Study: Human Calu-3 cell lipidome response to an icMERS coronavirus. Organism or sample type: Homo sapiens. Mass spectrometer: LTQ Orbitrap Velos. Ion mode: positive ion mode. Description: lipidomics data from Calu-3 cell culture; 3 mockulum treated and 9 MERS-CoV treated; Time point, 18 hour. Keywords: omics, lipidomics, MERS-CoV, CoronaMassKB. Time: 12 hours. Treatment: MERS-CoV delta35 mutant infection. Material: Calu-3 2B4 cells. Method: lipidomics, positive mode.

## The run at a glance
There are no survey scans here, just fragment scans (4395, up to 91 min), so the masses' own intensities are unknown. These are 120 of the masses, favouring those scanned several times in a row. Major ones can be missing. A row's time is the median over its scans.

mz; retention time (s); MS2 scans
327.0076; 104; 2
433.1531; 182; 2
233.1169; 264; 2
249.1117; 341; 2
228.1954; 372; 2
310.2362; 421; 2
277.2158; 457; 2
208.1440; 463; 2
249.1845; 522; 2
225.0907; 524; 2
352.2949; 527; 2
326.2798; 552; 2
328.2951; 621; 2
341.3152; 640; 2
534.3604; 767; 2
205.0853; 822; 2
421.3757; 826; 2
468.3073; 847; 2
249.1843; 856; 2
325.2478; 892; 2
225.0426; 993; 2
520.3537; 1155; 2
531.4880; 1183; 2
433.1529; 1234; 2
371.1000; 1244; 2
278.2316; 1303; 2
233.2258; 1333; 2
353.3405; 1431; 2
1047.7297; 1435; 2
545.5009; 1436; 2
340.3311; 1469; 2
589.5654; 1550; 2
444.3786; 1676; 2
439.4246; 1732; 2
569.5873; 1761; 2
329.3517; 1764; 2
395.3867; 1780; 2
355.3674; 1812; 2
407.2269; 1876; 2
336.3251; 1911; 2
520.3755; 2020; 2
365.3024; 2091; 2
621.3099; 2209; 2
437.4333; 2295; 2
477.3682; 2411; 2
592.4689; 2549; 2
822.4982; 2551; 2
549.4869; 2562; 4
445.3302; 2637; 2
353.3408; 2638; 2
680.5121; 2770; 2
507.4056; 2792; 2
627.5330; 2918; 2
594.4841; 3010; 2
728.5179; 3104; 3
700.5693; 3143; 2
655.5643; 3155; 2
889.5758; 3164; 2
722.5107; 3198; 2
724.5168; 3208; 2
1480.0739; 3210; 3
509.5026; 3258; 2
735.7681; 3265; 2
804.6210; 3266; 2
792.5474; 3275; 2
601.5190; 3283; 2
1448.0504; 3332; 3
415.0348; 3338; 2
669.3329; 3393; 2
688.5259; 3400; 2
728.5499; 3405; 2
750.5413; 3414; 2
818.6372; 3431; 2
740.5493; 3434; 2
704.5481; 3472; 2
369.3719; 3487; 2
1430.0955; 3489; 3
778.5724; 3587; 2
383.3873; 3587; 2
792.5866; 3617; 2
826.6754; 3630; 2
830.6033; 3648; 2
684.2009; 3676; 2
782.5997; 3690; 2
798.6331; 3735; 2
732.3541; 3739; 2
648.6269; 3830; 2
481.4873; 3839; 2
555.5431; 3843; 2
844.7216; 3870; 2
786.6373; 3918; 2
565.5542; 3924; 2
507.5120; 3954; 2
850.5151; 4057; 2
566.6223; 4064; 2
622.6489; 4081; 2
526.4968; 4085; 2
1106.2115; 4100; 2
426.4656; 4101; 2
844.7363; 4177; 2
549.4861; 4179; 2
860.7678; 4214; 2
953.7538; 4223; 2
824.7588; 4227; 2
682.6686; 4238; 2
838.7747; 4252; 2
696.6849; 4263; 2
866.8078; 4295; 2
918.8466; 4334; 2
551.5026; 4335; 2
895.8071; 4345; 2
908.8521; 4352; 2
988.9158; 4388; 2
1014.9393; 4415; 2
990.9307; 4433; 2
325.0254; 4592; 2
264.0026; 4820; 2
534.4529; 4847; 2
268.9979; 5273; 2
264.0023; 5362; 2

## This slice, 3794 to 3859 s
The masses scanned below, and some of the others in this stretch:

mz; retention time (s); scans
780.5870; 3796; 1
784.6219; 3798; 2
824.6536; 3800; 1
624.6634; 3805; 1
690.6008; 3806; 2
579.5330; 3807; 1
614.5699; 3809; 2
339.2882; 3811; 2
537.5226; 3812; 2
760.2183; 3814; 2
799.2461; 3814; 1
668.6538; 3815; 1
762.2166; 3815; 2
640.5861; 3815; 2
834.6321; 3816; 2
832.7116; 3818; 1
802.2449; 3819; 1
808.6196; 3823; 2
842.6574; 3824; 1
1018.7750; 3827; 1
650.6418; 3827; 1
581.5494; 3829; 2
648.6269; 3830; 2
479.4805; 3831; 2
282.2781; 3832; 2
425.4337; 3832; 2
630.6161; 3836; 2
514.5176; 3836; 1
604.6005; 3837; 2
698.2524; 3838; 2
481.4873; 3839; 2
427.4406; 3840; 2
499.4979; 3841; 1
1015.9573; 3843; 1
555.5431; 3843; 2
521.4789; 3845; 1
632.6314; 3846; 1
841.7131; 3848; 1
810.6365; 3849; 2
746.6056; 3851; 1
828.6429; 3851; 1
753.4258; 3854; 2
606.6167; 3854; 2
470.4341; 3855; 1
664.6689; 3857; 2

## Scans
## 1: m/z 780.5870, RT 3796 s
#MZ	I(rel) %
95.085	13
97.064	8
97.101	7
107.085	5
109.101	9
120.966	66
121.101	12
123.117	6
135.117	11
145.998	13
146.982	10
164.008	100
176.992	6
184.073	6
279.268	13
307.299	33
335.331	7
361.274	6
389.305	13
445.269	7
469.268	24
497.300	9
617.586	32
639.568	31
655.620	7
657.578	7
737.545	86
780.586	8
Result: Mass differences fit C2H8NO4P to 639.568. Fragments with one fitting formula: 135.117 C10H15+, 123.117 C9H15+, 121.101 C9H13+, 109.101 C8H13+, 107.085 C8H11+, 97.101 C7H13+, 97.064 C6H9O+, 95.085 C7H11+. No formula scored well. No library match.

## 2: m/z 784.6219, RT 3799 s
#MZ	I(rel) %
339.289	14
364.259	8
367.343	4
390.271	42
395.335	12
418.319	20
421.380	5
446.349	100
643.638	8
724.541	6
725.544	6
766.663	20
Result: Composition C45H87NO7P+; not identified further. A better scan would help confirm this.

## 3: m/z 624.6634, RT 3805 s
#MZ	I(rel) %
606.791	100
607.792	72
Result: Tentative composition C41H86NO2+. A better scan would help confirm this.

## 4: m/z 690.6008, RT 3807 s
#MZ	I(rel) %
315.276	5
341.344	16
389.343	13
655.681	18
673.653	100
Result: Reads as inorganic or metal-containing ion. Estimated probability 0.80.

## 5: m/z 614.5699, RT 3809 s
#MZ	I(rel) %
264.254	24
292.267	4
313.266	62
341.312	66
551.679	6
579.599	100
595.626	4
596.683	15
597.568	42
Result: Tentative composition C37H76NO5+. Some main peaks are unassigned, so the spectrum may be mixed.

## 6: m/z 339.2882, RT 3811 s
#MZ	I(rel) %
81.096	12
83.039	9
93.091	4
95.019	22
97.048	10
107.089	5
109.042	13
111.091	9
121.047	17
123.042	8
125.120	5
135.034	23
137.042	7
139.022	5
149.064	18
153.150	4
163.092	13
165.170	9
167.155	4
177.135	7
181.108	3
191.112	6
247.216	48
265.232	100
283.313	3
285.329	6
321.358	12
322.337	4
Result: Composition C21H39O3+; not identified further. A better scan would help confirm this.

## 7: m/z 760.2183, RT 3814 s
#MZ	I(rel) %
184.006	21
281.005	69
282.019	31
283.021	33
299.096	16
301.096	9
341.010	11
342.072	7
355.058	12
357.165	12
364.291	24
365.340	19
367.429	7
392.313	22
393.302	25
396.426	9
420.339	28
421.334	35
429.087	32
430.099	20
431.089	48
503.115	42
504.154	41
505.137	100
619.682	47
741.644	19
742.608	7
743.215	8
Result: Reads as siloxane background ion. A better scan would help confirm this. Estimated probability 0.93.

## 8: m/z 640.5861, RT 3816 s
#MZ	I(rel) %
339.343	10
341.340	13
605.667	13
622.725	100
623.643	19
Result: Tentative composition C39H78NO5+. A better scan would help confirm this. Some main peaks are unassigned, so the spectrum may be mixed.

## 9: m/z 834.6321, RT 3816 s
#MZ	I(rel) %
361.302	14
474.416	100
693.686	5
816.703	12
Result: Composition C49H89NO7P+; not identified further. A better scan would help confirm this.

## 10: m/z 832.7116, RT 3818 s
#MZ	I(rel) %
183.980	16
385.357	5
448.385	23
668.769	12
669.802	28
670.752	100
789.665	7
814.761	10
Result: Tentative composition C48H96NO9+. What was isolated is the M+2 isotope of that ion.

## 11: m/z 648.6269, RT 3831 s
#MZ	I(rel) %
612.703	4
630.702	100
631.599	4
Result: Composition C42H82NO3+; not identified further. A better scan would help confirm this. Some main peaks are unassigned, so the spectrum may be mixed.

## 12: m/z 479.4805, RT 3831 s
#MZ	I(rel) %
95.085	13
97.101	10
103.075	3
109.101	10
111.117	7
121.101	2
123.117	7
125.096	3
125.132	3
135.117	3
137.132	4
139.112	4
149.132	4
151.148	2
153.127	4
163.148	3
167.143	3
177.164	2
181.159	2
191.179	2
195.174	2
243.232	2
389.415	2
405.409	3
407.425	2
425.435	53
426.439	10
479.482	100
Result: Tentative composition C32H63O2+. Estimated probability 0.58.
Peak formulas, by exact mass: 95.085 C7H11+; 97.101 C7H13+; 103.075 C5H11O2+; 109.101 C8H13+; 111.117 C8H15+; 121.101 C9H13+; 123.117 C9H15+; 125.096 C8H13O+; 125.132 C9H17+; 135.117 C10H15+; 137.132 C10H17+; 139.112 C9H15O+; 149.132 C11H17+; 153.127 C10H17O+; 163.148 C12H19+; 167.143 C11H19O+; 177.164 C13H21+; 181.159 C12H21O+; 405.409 C28H53O+ loss of C4H10O; 407.425 C28H55O+ loss of C4H8O; 425.435 C28H57O2+ loss of C4H6; 479.482 C32H63O2+ precursor

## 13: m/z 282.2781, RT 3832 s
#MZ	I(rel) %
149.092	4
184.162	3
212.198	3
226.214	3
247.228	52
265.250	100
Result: Tentative composition C18H36NO+.

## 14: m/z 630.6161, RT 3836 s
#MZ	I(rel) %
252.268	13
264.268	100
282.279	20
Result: A weak lead: Cer 42:2;O2, C42H81NO3, [M+H-H2O]+. Estimated probability 0.67.
Peak formulas, by exact mass: 252.268 C17H34N+; 264.268 C18H34N+; 282.279 C18H36NO+

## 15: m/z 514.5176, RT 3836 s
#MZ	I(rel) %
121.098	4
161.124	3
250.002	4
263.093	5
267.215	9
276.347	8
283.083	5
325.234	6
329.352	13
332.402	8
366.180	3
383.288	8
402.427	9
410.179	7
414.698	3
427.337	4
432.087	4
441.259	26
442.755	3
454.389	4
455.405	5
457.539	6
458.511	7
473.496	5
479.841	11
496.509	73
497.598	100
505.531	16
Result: Tentative composition C32H68NO3+. A better scan would help confirm this.

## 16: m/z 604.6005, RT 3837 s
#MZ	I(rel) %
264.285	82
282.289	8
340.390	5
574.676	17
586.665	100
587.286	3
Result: Composition C40H78NO2+; not identified further. A better scan would help confirm this. Some main peaks are unassigned, so the spectrum may be mixed.

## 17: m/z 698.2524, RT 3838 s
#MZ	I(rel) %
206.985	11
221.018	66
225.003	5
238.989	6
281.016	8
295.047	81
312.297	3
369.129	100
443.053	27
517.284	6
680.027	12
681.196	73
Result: Reads as siloxane background ion. A better scan would help confirm this. Estimated probability 0.93.

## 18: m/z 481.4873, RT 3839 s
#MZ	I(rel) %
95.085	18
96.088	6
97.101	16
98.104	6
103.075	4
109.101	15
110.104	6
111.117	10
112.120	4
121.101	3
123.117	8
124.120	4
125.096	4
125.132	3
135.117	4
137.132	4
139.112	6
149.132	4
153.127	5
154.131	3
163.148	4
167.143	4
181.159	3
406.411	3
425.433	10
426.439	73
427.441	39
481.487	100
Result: Fragments with one fitting formula: 167.143 C11H19O+, 153.127 C10H17O+, 149.132 C11H17+, 139.112 C9H15O+, 137.132 C10H17+, 135.117 C10H15+, 125.096 C8H13O+, 123.117 C9H15+, 111.117 C8H15+, 109.101 C8H13+, 103.075 C5H11O2+, 97.101 C7H13+, 95.085 C7H11+. No formula scored well. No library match.

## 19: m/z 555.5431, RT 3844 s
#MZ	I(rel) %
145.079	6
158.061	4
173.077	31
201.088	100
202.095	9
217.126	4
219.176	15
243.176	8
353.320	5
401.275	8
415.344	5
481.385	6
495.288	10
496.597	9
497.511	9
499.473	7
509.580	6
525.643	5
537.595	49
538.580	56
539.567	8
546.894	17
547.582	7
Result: Tentative composition C34H71N2O3+. A better scan would help confirm this.

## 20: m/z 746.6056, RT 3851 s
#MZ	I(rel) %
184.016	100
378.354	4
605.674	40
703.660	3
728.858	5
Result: Tentative composition C42H85NO7P+. A better scan would help confirm this. Estimated probability 0.70.
Peak formulas, by exact mass: 184.016 C7H7NO3P+

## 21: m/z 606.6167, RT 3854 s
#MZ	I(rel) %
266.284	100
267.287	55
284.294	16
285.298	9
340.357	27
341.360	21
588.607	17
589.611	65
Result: Likely formula C40H79NO2 ([M+H]+, ion C40H80NO2+). Estimated probability 0.89.
Peak formulas, by exact mass: 266.284 C18H36N+; 284.294 C18H38NO+; 340.357 C22H46NO+; 588.607 C40H78NO+ loss of H2O

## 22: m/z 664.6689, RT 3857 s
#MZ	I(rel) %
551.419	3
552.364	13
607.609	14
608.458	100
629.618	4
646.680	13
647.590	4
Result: Reads as inorganic or metal-containing ion. A better scan would help confirm this. Estimated probability 0.78.

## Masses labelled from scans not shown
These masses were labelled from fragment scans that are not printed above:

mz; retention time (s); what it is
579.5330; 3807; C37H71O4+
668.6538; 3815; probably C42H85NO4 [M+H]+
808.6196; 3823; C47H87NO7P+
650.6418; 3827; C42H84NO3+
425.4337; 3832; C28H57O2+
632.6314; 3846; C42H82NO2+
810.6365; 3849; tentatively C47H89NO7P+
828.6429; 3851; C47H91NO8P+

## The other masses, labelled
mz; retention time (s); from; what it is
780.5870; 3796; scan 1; no label
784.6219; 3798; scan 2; probably C45H87NO7P+
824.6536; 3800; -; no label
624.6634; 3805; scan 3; tentatively C41H86NO2+
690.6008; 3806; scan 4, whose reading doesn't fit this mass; no label
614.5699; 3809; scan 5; tentatively C37H76NO5+ (the spectrum may be mixed)
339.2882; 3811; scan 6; probably C21H39O3+
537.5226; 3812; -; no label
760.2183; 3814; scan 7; probably a siloxane background ion
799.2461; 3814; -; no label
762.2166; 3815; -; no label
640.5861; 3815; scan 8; tentatively C39H78NO5+ (the spectrum may be mixed)
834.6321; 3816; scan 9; probably C49H89NO7P+
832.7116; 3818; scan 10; perhaps an isotope peak of C48H96NO9+
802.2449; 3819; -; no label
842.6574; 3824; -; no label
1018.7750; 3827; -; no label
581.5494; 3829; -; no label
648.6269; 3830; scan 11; probably C42H82NO3+ (the spectrum may be mixed)
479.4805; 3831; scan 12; tentatively C32H63O2+
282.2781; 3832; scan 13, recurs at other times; tentatively C18H36NO+ (perhaps background, or a peak's tail)
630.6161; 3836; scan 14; tentatively Cer 42:2;O2, C42H81NO3 [M+H-H2O]+
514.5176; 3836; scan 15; tentatively C32H68NO3+
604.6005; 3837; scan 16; probably C40H78NO2+ (the spectrum may be mixed)
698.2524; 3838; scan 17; probably a siloxane background ion
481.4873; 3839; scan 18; no label
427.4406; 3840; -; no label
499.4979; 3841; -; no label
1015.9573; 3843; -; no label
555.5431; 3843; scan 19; tentatively C34H71N2O3+
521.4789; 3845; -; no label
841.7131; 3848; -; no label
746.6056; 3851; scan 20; tentatively C42H85NO7P+
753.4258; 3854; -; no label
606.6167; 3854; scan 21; probably C40H79NO2 [M+H]+
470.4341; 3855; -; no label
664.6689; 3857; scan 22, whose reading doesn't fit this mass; no label